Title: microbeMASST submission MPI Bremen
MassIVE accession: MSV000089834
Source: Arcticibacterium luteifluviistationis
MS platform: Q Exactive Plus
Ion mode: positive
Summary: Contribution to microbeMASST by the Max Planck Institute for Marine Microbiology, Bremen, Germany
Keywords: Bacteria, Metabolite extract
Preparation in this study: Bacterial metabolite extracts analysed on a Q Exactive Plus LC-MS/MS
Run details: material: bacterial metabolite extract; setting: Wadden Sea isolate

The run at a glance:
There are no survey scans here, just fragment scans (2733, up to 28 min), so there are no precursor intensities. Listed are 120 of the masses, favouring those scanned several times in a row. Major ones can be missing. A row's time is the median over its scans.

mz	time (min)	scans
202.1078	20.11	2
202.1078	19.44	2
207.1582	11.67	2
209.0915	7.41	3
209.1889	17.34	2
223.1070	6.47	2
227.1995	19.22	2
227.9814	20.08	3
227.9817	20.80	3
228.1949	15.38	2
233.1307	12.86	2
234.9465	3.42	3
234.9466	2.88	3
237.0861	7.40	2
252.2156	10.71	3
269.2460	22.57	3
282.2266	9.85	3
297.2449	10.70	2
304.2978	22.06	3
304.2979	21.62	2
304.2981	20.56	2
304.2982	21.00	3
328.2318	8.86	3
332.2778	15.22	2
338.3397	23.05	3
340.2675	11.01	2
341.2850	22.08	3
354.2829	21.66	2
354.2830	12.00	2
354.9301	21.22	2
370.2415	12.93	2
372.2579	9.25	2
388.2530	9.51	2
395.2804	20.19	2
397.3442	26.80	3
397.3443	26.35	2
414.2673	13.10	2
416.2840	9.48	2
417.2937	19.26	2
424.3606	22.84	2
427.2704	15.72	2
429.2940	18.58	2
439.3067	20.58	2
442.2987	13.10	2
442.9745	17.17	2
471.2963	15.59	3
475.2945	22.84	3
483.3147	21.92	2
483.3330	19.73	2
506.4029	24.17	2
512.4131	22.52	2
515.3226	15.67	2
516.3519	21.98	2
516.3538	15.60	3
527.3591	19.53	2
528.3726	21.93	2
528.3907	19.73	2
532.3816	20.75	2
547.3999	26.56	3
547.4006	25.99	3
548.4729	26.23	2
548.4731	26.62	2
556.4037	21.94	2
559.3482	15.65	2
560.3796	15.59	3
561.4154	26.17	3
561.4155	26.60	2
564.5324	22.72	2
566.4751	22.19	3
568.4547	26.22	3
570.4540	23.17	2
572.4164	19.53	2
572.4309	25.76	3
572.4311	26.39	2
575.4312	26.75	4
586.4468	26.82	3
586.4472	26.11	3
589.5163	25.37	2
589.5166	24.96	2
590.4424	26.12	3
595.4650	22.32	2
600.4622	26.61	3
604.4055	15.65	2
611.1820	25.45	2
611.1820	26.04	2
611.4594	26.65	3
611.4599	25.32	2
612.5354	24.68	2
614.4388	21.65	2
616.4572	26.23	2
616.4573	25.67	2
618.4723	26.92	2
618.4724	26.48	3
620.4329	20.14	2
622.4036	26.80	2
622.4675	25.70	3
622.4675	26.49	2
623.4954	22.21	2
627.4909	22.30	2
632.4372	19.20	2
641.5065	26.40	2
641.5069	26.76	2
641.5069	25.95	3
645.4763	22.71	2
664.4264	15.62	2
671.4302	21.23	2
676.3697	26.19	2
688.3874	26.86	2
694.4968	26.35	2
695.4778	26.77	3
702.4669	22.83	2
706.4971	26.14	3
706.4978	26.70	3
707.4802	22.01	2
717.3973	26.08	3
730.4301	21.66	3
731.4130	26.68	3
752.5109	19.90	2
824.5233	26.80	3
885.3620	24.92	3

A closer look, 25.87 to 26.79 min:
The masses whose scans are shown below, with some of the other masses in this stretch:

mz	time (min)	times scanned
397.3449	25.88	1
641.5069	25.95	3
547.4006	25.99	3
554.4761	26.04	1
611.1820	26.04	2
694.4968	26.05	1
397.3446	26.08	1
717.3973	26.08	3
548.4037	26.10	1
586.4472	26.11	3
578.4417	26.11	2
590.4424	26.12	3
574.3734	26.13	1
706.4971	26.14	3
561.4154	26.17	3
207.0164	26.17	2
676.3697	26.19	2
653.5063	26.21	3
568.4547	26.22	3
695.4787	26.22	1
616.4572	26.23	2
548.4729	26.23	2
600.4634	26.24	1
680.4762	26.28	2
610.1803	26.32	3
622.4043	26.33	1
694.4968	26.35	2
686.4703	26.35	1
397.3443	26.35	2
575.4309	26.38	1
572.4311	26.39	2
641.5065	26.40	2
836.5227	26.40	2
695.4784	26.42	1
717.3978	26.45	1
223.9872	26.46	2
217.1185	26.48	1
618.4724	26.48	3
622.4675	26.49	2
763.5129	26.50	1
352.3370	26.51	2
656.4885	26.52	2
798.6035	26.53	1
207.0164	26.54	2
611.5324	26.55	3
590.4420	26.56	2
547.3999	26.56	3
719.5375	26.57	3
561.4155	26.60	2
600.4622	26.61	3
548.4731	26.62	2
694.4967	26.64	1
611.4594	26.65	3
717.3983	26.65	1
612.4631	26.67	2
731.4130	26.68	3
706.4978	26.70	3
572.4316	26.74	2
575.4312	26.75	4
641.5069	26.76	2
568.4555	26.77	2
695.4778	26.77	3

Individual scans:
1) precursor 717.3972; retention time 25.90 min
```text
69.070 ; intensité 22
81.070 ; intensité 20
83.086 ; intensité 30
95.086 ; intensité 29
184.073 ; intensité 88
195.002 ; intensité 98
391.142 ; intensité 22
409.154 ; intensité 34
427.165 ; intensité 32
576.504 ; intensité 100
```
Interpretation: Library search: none. Formula: undetermined. Fragments with one fitting formula: 95.086 C7H11+, 83.086 C6H11+, 81.070 C6H9+, 69.070 C5H9+.

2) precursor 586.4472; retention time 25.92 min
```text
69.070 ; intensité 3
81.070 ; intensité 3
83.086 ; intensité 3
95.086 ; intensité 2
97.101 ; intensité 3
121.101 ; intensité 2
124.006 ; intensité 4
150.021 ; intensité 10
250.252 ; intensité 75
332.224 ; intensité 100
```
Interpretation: The ion is C33H64NO5S+. (p = 0.97).
Peak formulas, by exact mass: 332.224 C17H34NO3S+ | 250.252 C17H32N+ | 150.021 C4H8NO3S+
Possible structures (probability): CC(C)CCCCCCCCCC=CC(O)C(CS(=O)(=O)O)NC(=O)C(O)CCCCCCCCCCCC(C)C as [M+H-H2O]+ (in silico) 0.17 | CCCCCCC=CCCCCCCCC(=O)NC(CS(=O)(=O)O)C(O)C=CCCCCCCCCCCCC as [M+H]+ 0.06 | something else 0.77

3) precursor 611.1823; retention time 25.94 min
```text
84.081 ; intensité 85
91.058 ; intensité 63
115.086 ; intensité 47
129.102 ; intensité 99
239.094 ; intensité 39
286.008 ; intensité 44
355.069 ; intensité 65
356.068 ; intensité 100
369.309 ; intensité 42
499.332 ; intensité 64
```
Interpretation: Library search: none. Formula: undetermined. Fragments with one fitting formula: 129.102 C6H13N2O+, 115.086 C5H11N2O+, 84.081 C5H10N+. Commonly read as 84.081 (lysine or pipecolate immonium), though other structures fit.

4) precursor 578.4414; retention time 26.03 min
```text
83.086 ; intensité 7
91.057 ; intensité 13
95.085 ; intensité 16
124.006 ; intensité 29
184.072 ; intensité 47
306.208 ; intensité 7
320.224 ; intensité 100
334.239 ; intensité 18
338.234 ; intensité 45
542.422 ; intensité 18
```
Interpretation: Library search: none. Formula: undetermined. Losses from the precursor: 2 H2O to 542.422. Fragments with one fitting formula: 95.085 C7H11+, 83.086 C6H11+.

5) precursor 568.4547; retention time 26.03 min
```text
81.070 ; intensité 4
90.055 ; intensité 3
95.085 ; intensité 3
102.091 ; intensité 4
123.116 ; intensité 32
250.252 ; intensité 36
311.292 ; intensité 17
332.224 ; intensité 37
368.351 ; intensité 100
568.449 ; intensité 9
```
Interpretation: Ion C33H62NO6+, likely [M+H]+ of C33H61NO6; structure open. A better scan would help confirm this. (p = 0.80).
Peak formulas, by exact mass: 368.351 C23H46NO2+ | 250.252 C17H32N+ | 123.116 C9H15+ | 102.091 C5H12NO+
Possible structures for C33H61NO6 [M+H]+ (probability): CCCCCCCCCCCCCCCCCC(=O)OCCN1C(C)(C)CC(OC(=O)CCC(=O)O)CC1(C)C (in silico) 0.18 | something else 0.82

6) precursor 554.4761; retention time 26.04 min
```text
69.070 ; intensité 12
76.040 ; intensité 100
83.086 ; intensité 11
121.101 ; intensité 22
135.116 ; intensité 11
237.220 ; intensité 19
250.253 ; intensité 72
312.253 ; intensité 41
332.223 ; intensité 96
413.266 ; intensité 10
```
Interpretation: Ion C33H64NO5+, likely [M+H]+ of C33H63NO5; structure open. A better scan would help confirm this. (p = 0.76).
Peak formulas, by exact mass: 312.253 C18H34NO3+ | 250.253 C17H32N+ | 237.220 C16H29O+ | 135.116 C10H15+ | 121.101 C9H13+ | 83.086 C6H11+ | 76.040 C2H6NO2+ | 69.070 C5H9+
Possible structures for C33H63NO5 [M+H]+ (probability): Topostin B-553, CCCCCCCCCCCCCC(CC(=O)NCC(=O)O)OC(=O)CCCCCCCCCCCC(C)C 0.11 | CC(C)CCCCCCCCCCCC(=O)OC(CCCCCCCCCCC(C)C)CC(=O)NCC(=O)O 0.09 | something else 0.80

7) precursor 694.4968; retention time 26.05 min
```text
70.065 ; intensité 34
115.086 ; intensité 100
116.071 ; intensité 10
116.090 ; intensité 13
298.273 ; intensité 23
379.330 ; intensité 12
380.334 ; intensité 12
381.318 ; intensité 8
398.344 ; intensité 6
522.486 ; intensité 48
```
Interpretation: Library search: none. Formula: undetermined. Fragments with one fitting formula: 116.071 C5H10NO2+, 115.086 C5H11N2O+, 70.065 C4H8N+. Commonly read as 70.065 (proline immonium), though other structures fit.

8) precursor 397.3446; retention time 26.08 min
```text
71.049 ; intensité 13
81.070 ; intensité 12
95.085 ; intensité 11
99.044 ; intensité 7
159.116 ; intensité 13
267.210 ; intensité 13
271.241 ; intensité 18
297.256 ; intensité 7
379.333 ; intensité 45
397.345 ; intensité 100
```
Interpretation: The ion is C28H45O+. (p = 1.00).
Peak formulas, by exact mass: 397.345 precursor | 271.241 C20H31+ | 267.210 C20H27+ | 159.116 C12H15+ | 95.085 C7H11+ | 81.070 C6H9+ | 71.049 C4H7O+
Possible structures for C28H44O [M+H]+ (probability): Vitamin D2, C=C1CCC(O)CC1=CC=C1CCCC2(C)C1CCC2C(C)C=CC(C)C(C)C 0.14 | C=C1CCC(O)CC1=CC=C1CCCC2(C)C1CC(=C)C2C(C)CCCC(C)C 0.04 | CC(C)C(C)C=CC(C)C1CCC2C3=CC(O)C45CC4CCC5(C)C3CCC21C 0.04 | something else 0.78

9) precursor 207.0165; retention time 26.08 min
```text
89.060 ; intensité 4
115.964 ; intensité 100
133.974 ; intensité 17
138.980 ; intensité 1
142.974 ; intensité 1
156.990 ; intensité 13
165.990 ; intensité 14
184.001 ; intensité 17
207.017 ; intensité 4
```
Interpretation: Reads as inorganic or metal-containing ion. (p = 0.80)

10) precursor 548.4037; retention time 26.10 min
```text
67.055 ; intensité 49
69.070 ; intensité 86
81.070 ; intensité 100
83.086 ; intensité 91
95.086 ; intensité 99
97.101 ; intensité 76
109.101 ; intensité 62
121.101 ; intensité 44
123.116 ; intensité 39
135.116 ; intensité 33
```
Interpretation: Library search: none. Tentative formulas, best first: C29H59NO6P+, score 0.50. The first would be C29H58NO6P as [M+H]+. If C29H59NO6P+: fragments: 135.116 C10H15+, 123.116 C9H15+, 121.101 C9H13+, 109.101 C8H13+, 97.101 C7H13+, 95.086 C7H11+, 83.086 C6H11+, 81.070 C6H9+, 69.070 C5H9+, 67.055 C5H7+.

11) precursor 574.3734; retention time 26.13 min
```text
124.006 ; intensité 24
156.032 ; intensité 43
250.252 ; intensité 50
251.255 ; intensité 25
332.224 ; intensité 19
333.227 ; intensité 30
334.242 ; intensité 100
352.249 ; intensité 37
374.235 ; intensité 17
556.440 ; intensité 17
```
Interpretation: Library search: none. Formula: undetermined.

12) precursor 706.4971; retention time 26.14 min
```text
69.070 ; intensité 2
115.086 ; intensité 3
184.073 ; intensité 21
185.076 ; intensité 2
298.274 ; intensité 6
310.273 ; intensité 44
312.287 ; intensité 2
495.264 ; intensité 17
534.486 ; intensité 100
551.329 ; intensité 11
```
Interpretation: A weak lead: PS O-31:1, C37H72NO9P, [M+H]+. (p = 0.58).
Peak formulas, by exact mass: 534.486 C34H64NO3+ | 310.273 C19H36NO2+ | 298.274 C18H36NO2+ | 184.073 C5H15NO4P+

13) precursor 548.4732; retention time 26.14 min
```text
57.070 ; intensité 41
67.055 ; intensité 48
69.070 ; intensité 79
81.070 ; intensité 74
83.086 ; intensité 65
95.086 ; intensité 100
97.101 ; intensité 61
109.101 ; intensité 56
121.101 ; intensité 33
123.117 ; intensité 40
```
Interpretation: Tentative composition C35H63O4+.

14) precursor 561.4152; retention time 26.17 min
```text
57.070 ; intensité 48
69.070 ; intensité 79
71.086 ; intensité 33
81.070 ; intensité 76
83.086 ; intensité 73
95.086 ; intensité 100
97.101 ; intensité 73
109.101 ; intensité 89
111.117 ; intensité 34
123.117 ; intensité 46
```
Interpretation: The ion is C31H61O6S+. This ion alone may not settle the call. (p = 0.95).
Peak formulas, by exact mass: 123.117 C9H15+ | 111.117 C8H15+ | 109.101 C8H13+ | 97.101 C7H13+ | 95.086 C7H11+ | 83.086 C6H11+ | 81.070 C6H9+ | 71.086 C5H11+ | 69.070 C5H9+ | 57.070 C4H9+

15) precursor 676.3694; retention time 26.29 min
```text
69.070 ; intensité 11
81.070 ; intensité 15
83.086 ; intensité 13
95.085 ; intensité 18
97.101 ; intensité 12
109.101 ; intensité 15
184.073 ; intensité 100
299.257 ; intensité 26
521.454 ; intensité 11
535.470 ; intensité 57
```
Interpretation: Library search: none. Formula: undetermined. Fragments with one fitting formula: 109.101 C8H13+, 97.101 C7H13+, 95.085 C7H11+, 83.086 C6H11+, 81.070 C6H9+, 69.070 C5H9+.

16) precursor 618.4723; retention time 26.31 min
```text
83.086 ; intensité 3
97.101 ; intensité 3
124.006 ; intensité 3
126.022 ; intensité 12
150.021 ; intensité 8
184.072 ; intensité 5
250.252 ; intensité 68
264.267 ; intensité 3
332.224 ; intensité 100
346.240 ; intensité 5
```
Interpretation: Tentatively Flavocristamide A, CC(C)CCCCCCCCCC=CC(O)C(CS(=O)(=O)O)NC(=O)CC(O)CCCCCCCCCCCC(C)C or a related isomer (C34H67NO6S, [M+H]+). (p = 0.52).
Peak formulas, by exact mass: 346.240 C18H36NO3S+ | 332.224 C17H34NO3S+ | 250.252 C17H32N+ | 150.021 C4H8NO3S+ | 126.022 C2H8NO3S+
Possible structures for C34H67NO6S [M+H]+ (probability): Flavocristamide A, CC(C)CCCCCCCCCC=CC(O)C(CS(=O)(=O)O)NC(=O)CC(O)CCCCCCCCCCCC(C)C 0.33 | CCCCCCCCCCCCC=CC(O)C(CS(=O)(=O)O)NC(=O)C(O)CCCCCCCCCCCCCCC 0.05 | something else 0.62

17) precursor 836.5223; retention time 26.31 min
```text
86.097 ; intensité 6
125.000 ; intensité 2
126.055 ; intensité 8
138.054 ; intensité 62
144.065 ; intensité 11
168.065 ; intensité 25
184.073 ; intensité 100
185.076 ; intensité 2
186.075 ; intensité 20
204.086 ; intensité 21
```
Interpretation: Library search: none. Formula: undetermined. Fragments with one fitting formula: 144.065 C6H10NO3+, 126.055 C6H8NO2+, 86.097 C5H12N+.

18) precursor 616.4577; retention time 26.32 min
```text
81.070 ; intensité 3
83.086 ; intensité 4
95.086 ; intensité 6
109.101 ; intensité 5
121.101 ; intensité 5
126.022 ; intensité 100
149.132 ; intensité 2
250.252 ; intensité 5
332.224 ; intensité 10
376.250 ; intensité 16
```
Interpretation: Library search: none. Tentative formulas, best first: C34H66NO6S+, score 0.82. If C34H66NO6S+: assigned ions: 376.250 C19H38NO4S+, 332.224 C17H34NO3S+, 250.252 C17H32N+, 121.101 C9H13+, 109.101 C8H13+, 95.086 C7H11+, 83.086 C6H11+.

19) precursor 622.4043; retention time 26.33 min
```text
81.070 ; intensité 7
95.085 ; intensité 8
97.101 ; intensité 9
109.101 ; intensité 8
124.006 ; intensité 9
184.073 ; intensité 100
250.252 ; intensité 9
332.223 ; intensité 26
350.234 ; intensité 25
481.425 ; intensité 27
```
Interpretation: Ion C31H61NO9P+, likely [M+H]+ of C31H60NO9P; structure open. (p = 0.82).
Peak formulas, by exact mass: 481.425 C30H57O4+ | 250.252 C17H32N+ | 184.073 C5H15NO4P+ | 109.101 C8H13+ | 97.101 C7H13+ | 95.085 C7H11+ | 81.070 C6H9+

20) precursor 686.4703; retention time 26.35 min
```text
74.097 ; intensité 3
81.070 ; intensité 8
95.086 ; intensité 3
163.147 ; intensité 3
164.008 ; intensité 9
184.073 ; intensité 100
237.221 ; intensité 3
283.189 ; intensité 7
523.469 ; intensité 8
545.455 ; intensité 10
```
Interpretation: Tentative composition C35H70NNaO8P+. (p = 0.59). Class: Glycerophospholipids.
Peak formulas, by exact mass: 523.469 C31H64NaO4+ | 283.189 C16H27O4+ | 164.008 C2H8NNaO4P+ | 81.070 C6H9+

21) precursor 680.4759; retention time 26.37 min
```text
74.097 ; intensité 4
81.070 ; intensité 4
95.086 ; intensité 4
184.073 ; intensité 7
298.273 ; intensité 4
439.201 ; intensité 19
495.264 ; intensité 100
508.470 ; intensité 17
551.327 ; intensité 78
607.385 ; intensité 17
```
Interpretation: [M+NH4]+ of C42H63O4P; best candidate, uncertain: Tris(2,4-di-tert-butylphenyl)phosphate, CC(C)(C)c1ccc(OP(=O)(Oc2ccc(C(C)(C)C)cc2C(C)(C)C)Oc2ccc(C(C)(C)C)cc2C(C)(C)C)c(C(C)(C)C)c1. (p = 0.62). Class: Organic phosphoric acids and derivatives.
Peak formulas, by exact mass: 551.327 C34H48O4P+ | 495.264 C30H40O4P+ | 439.201 C26H32O4P+ | 184.073 C5H15NO4P+
Possible structures for C42H63O4P [M+NH4]+ (probability): Tris(2,4-di-tert-butylphenyl)phosphate, CC(C)(C)c1ccc(OP(=O)(Oc2ccc(C(C)(C)C)cc2C(C)(C)C)Oc2ccc(C(C)(C)C)cc2C(C)(C)C)c(C(C)(C)C)c1 0.62 | something else 0.38

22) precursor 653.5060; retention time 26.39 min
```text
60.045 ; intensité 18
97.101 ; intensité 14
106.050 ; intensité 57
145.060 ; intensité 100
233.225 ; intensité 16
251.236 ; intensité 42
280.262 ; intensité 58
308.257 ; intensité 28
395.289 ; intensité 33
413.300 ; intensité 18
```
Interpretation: Tentatively CCCCCC=CCCCCCCCC(=O)OC(CCCCCCCC)CCCCCCCC(=O)NCC(=O)NC(CO)C(=O)O or a related isomer (C37H68N2O7, [M+H]+). (p = 0.53). Class: Carboxylic acids and derivatives.
Peak formulas, by exact mass: 413.300 C22H41N2O5+ | 395.289 C22H39N2O4+ | 308.257 C19H34NO2+ | 280.262 C18H34NO+ | 251.236 C17H31O+ | 233.225 C17H29+ | 145.060 C5H9N2O3+ | 106.050 C3H8NO3+ | 97.101 C7H13+ | 60.045 C2H6NO+

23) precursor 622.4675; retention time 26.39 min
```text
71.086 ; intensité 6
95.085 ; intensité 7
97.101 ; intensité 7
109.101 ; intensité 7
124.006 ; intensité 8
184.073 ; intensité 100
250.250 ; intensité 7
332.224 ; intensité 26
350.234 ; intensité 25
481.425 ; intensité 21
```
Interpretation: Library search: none. Tentative formulas, best first: C33H68NO7S+, score 0.09. Fragments with one fitting formula: 109.101 C8H13+, 97.101 C7H13+, 95.085 C7H11+, 71.086 C5H11+.

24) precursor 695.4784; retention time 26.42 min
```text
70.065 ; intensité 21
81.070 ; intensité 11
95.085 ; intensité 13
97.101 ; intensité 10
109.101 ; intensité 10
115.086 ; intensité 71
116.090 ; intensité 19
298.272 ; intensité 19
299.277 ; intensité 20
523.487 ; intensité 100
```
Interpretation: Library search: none. Formula: undetermined. Fragments with one fitting formula: 115.086 C5H11N2O+, 109.101 C8H13+, 97.101 C7H13+, 95.085 C7H11+, 81.070 C6H9+, 70.065 C4H8N+. Commonly read as 70.065 (proline immonium), though other structures fit.

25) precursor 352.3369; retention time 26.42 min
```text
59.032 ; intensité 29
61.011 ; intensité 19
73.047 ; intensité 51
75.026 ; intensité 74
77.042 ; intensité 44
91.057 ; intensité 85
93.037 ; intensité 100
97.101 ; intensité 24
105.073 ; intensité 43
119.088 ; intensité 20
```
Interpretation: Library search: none. Formula: undetermined. Fragments with one fitting formula: 97.101 C7H13+.

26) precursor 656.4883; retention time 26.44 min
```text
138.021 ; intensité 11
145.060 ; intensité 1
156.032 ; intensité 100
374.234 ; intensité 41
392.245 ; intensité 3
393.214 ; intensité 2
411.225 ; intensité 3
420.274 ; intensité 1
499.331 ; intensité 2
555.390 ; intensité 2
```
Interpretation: Tentative composition C37H70NO6S+. (p = 0.55).
Peak formulas, by exact mass: 374.234 C19H36NO4S+ | 156.032 C3H10NO4S+ | 138.021 C3H8NO3S+

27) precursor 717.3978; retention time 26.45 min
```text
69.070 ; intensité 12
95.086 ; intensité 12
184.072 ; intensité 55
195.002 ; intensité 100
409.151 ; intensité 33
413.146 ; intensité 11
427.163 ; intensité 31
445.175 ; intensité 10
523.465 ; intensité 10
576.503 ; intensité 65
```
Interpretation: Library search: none. Formula: undetermined. Fragments with one fitting formula: 95.086 C7H11+, 69.070 C5H9+.

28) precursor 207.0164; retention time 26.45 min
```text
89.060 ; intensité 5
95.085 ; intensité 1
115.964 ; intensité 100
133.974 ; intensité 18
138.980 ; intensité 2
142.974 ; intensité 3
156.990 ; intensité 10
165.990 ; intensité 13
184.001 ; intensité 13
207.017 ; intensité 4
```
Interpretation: Reads as inorganic or metal-containing ion. (p = 0.80)

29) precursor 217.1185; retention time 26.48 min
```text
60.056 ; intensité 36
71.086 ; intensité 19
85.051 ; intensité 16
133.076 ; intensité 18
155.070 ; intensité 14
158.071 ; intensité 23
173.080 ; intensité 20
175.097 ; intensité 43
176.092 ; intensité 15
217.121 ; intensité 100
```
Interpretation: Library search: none. Tentative formulas, best first: C10H13N6+, score 0.69. If C10H13N6+: assigned product ions: 176.092 C8H10N5+, 175.097 C9H11N4+, 158.071 C9H8N3+, 133.076 C8H9N2+.

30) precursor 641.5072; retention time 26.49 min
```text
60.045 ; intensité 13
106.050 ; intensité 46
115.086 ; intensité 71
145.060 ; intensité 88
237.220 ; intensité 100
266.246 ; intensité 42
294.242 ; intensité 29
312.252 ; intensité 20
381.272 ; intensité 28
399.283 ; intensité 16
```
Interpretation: Ion C36H69N2O7+, likely [M+H]+ of C36H68N2O7; structure open. (p = 0.99).
Peak formulas, by exact mass: 399.283 C21H39N2O5+ | 312.252 C18H34NO3+ | 294.242 C18H32NO2+ | 237.220 C16H29O+ | 145.060 C5H9N2O3+ | 115.086 C5H11N2O+ | 106.050 C3H8NO3+ | 60.045 C2H6NO+
Possible structures for C36H68N2O7 [M+H]+ (probability): NAGlySer 15:0/16:0, CCCCCCCCCCCCCCC(=O)OC(CCCCCCCC)CCCCCCC(=O)NCC(=O)NC(CO)C(=O)O 0.09 | CC(C)CCCCCCCCCCCC(=O)OC(CCCCCCCCCCC(C)C)CC(=O)NCC(=O)NC(CO)C(=O)O 0.07 | Topostin D (D640), CCCCCCCCCCCCCC(CC(=O)NCC(=O)NC(CO)C(=O)O)OC(=O)CCCCCCCCCCCC(C)C 0.07 | something else 0.77

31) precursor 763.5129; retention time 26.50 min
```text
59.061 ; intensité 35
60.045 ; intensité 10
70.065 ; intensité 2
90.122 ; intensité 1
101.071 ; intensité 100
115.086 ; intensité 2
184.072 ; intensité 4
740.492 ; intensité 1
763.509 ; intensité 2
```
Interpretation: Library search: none. Formula: undetermined. Fragments with one fitting formula: 101.071 C4H9N2O+, 60.045 C2H6NO+, 59.061 C2H7N2+.

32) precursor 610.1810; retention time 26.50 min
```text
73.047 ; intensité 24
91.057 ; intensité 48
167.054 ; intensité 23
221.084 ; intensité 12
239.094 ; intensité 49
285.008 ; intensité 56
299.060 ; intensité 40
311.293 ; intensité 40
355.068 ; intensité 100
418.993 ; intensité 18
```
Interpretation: Reads as siloxane background ion. (p = 0.95)

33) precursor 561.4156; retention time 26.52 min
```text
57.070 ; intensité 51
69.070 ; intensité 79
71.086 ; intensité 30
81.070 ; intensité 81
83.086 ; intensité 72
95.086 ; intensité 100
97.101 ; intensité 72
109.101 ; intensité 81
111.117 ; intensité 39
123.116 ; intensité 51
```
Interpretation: Tentative composition C31H61O6S+. This ion alone may not settle the call. (p = 0.87).
Peak formulas, by exact mass: 123.116 C9H15+ | 111.117 C8H15+ | 109.101 C8H13+ | 97.101 C7H13+ | 95.086 C7H11+ | 83.086 C6H11+ | 81.070 C6H9+ | 71.086 C5H11+ | 69.070 C5H9+ | 57.070 C4H9+

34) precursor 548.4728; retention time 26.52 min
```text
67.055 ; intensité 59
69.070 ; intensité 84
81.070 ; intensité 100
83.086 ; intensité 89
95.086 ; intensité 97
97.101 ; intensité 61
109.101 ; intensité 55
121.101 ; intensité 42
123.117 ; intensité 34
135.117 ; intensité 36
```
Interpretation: Tentative composition C35H63O4+.

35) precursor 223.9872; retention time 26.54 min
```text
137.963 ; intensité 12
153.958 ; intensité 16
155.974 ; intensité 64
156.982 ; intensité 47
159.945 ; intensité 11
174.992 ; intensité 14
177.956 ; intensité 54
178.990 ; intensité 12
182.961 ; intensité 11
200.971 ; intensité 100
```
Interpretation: Reads as inorganic or metal-containing ion. (p = 0.80)

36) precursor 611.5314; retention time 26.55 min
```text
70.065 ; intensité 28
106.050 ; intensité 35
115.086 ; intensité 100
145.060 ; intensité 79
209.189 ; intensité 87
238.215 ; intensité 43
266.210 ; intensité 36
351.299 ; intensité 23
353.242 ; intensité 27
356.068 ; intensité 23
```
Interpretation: Tentatively 5-amino-2-(9-dodecanoyloxynonadecanoylamino)pentanoic acid, CCCCCCCCCCCC(=O)OC(CCCCCCCCCC)CCCCCCCC(=O)NC(CCCN)C(=O)O or a related isomer (C36H70N2O5, [M+H]+). (p = 0.52).
Peak formulas, by exact mass: 351.299 C21H39N2O2+ | 266.210 C16H28NO2+ | 238.215 C15H28NO+ | 209.189 C14H25O+ | 145.060 C5H9N2O3+ | 115.086 C5H11N2O+ | 106.050 C3H8NO3+ | 70.065 C4H8N+

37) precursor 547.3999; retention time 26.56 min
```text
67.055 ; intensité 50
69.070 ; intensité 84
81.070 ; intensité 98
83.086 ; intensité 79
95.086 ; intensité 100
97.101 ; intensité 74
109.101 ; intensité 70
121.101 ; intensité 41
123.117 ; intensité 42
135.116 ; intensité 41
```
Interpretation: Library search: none. Tentative formulas, best first: C30H59O6S+, score 0.83. The first would be C30H58O6S as [M+H]+. If C30H59O6S+: assigned product ions: 135.116 C10H15+, 123.117 C9H15+, 121.101 C9H13+, 109.101 C8H13+, 97.101 C7H13+, 95.086 C7H11+, 83.086 C6H11+, 81.070 C6H9+, 69.070 C5H9+, 67.055 C5H7+.

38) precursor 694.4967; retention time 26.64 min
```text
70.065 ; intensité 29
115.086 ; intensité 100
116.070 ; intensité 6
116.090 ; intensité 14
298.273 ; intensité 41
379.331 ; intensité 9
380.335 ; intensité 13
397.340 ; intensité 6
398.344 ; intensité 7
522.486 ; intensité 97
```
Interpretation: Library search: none. Formula: undetermined. Fragments with one fitting formula: 116.070 C5H10NO2+, 115.086 C5H11N2O+, 70.065 C4H8N+. Commonly read as 70.065 (proline immonium), though other structures fit.

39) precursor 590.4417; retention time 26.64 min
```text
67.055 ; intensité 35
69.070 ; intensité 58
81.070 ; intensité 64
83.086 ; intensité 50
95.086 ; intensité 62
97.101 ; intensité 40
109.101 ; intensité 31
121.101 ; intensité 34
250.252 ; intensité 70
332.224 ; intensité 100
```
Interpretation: Ion C32H64NO6S+, likely [M+H]+ of C32H63NO6S; structure open. (p = 0.76).
Peak formulas, by exact mass: 332.224 C17H34NO3S+ | 250.252 C17H32N+ | 121.101 C9H13+ | 109.101 C8H13+ | 97.101 C7H13+ | 95.086 C7H11+ | 83.086 C6H11+ | 81.070 C6H9+ | 69.070 C5H9+ | 67.055 C5H7+

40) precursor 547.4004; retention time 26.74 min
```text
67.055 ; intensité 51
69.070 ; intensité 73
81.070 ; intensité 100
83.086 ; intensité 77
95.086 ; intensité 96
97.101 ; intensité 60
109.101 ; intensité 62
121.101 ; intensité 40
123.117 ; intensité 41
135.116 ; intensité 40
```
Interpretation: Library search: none. Tentative formulas, best first: C30H59O6S+, score 0.77. The first would be C30H58O6S as [M+H]+. If C30H59O6S+: assigned product ions: 135.116 C10H15+, 123.117 C9H15+, 121.101 C9H13+, 109.101 C8H13+, 97.101 C7H13+, 95.086 C7H11+, 83.086 C6H11+, 81.070 C6H9+, 69.070 C5H9+, 67.055 C5H7+.

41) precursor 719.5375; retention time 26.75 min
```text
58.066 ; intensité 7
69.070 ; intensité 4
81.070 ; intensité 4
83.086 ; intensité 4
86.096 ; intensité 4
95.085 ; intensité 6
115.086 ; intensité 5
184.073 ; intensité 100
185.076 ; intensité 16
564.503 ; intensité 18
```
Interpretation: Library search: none. Formula: undetermined. Fragments with one fitting formula: 115.086 C5H11N2O+, 95.085 C7H11+, 58.066 C3H8N+.

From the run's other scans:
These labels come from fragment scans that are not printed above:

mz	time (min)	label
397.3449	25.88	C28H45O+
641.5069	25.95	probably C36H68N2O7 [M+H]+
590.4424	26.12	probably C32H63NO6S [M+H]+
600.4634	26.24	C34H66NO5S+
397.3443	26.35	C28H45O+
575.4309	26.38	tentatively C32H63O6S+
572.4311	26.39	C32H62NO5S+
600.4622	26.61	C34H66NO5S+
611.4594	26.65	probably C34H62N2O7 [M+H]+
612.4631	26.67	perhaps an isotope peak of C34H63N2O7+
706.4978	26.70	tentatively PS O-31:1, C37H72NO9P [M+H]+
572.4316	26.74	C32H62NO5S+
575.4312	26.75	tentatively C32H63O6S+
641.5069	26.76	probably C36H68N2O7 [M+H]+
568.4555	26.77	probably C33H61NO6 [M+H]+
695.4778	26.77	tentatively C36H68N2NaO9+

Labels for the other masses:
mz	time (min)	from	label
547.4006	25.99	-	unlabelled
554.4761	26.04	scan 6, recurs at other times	probably C33H63NO5 [M+H]+ (perhaps background, or a peak's tail)
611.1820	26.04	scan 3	unlabelled
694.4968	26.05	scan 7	unlabelled
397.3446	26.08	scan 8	C28H45O+
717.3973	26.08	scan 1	unlabelled
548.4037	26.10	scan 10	unlabelled
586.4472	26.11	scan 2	C33H64NO5S+
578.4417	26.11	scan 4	unlabelled
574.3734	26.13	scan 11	unlabelled
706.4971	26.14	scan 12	tentatively PS O-31:1, C37H72NO9P [M+H]+
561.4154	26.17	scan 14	probably C31H61O6S+
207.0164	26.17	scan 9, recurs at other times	probably an inorganic or metal-containing ion (perhaps background, or a peak's tail)
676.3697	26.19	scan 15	unlabelled
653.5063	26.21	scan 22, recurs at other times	tentatively CCCCCC=CCCCCCCCC(=O)OC(CCCCCCCC)CCCCCCCC(=O)NCC(=O)NC(CO)C(=O)O or an isomer, C37H68N2O7 [M+H]+ (perhaps background, or a peak's tail)
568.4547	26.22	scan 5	probably C33H61NO6 [M+H]+
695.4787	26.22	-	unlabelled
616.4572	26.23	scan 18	unlabelled
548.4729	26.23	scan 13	perhaps an isotope peak of C35H63O4+
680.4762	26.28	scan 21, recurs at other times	tentatively Tris(2,4-di-tert-butylphenyl)phosphate, C42H63O4P [M+NH4]+, usually a lab contaminant (perhaps background, or a peak's tail)
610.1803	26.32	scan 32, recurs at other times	probably a siloxane background ion (perhaps background, or a peak's tail)
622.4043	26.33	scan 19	probably C31H60NO9P [M+H]+
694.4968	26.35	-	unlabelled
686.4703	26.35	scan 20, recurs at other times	tentatively C35H70NNaO8P+ (perhaps background, or a peak's tail)
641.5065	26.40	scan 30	probably C36H68N2O7 [M+H]+
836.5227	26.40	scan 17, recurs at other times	unlabelled (perhaps background, or a peak's tail)
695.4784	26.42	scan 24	unlabelled
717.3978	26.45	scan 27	unlabelled
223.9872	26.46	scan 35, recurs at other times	probably an inorganic or metal-containing ion (perhaps background, or a peak's tail)
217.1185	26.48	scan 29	unlabelled
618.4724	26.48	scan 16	tentatively Flavocristamide A or an isomer, C34H67NO6S [M+H]+
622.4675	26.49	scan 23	unlabelled
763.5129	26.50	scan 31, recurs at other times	unlabelled (perhaps background, or a peak's tail)
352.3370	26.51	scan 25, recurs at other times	unlabelled (perhaps background, or a peak's tail)
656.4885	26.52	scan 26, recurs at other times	tentatively C37H70NO6S+ (perhaps background, or a peak's tail)
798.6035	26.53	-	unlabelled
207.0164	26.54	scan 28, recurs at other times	probably an inorganic or metal-containing ion (perhaps background, or a peak's tail)
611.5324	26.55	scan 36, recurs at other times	tentatively 5-amino-2-(9-dodecanoyloxynonadecanoylamino)pentanoic acid or an isomer, C36H70N2O5 [M+H]+ (perhaps background, or a peak's tail)
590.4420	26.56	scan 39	probably C32H63NO6S [M+H]+
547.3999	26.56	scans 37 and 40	unlabelled
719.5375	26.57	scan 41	unlabelled
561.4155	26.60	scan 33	tentatively C31H61O6S+
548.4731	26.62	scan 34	perhaps an isotope peak of C35H63O4+
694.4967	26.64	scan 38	unlabelled
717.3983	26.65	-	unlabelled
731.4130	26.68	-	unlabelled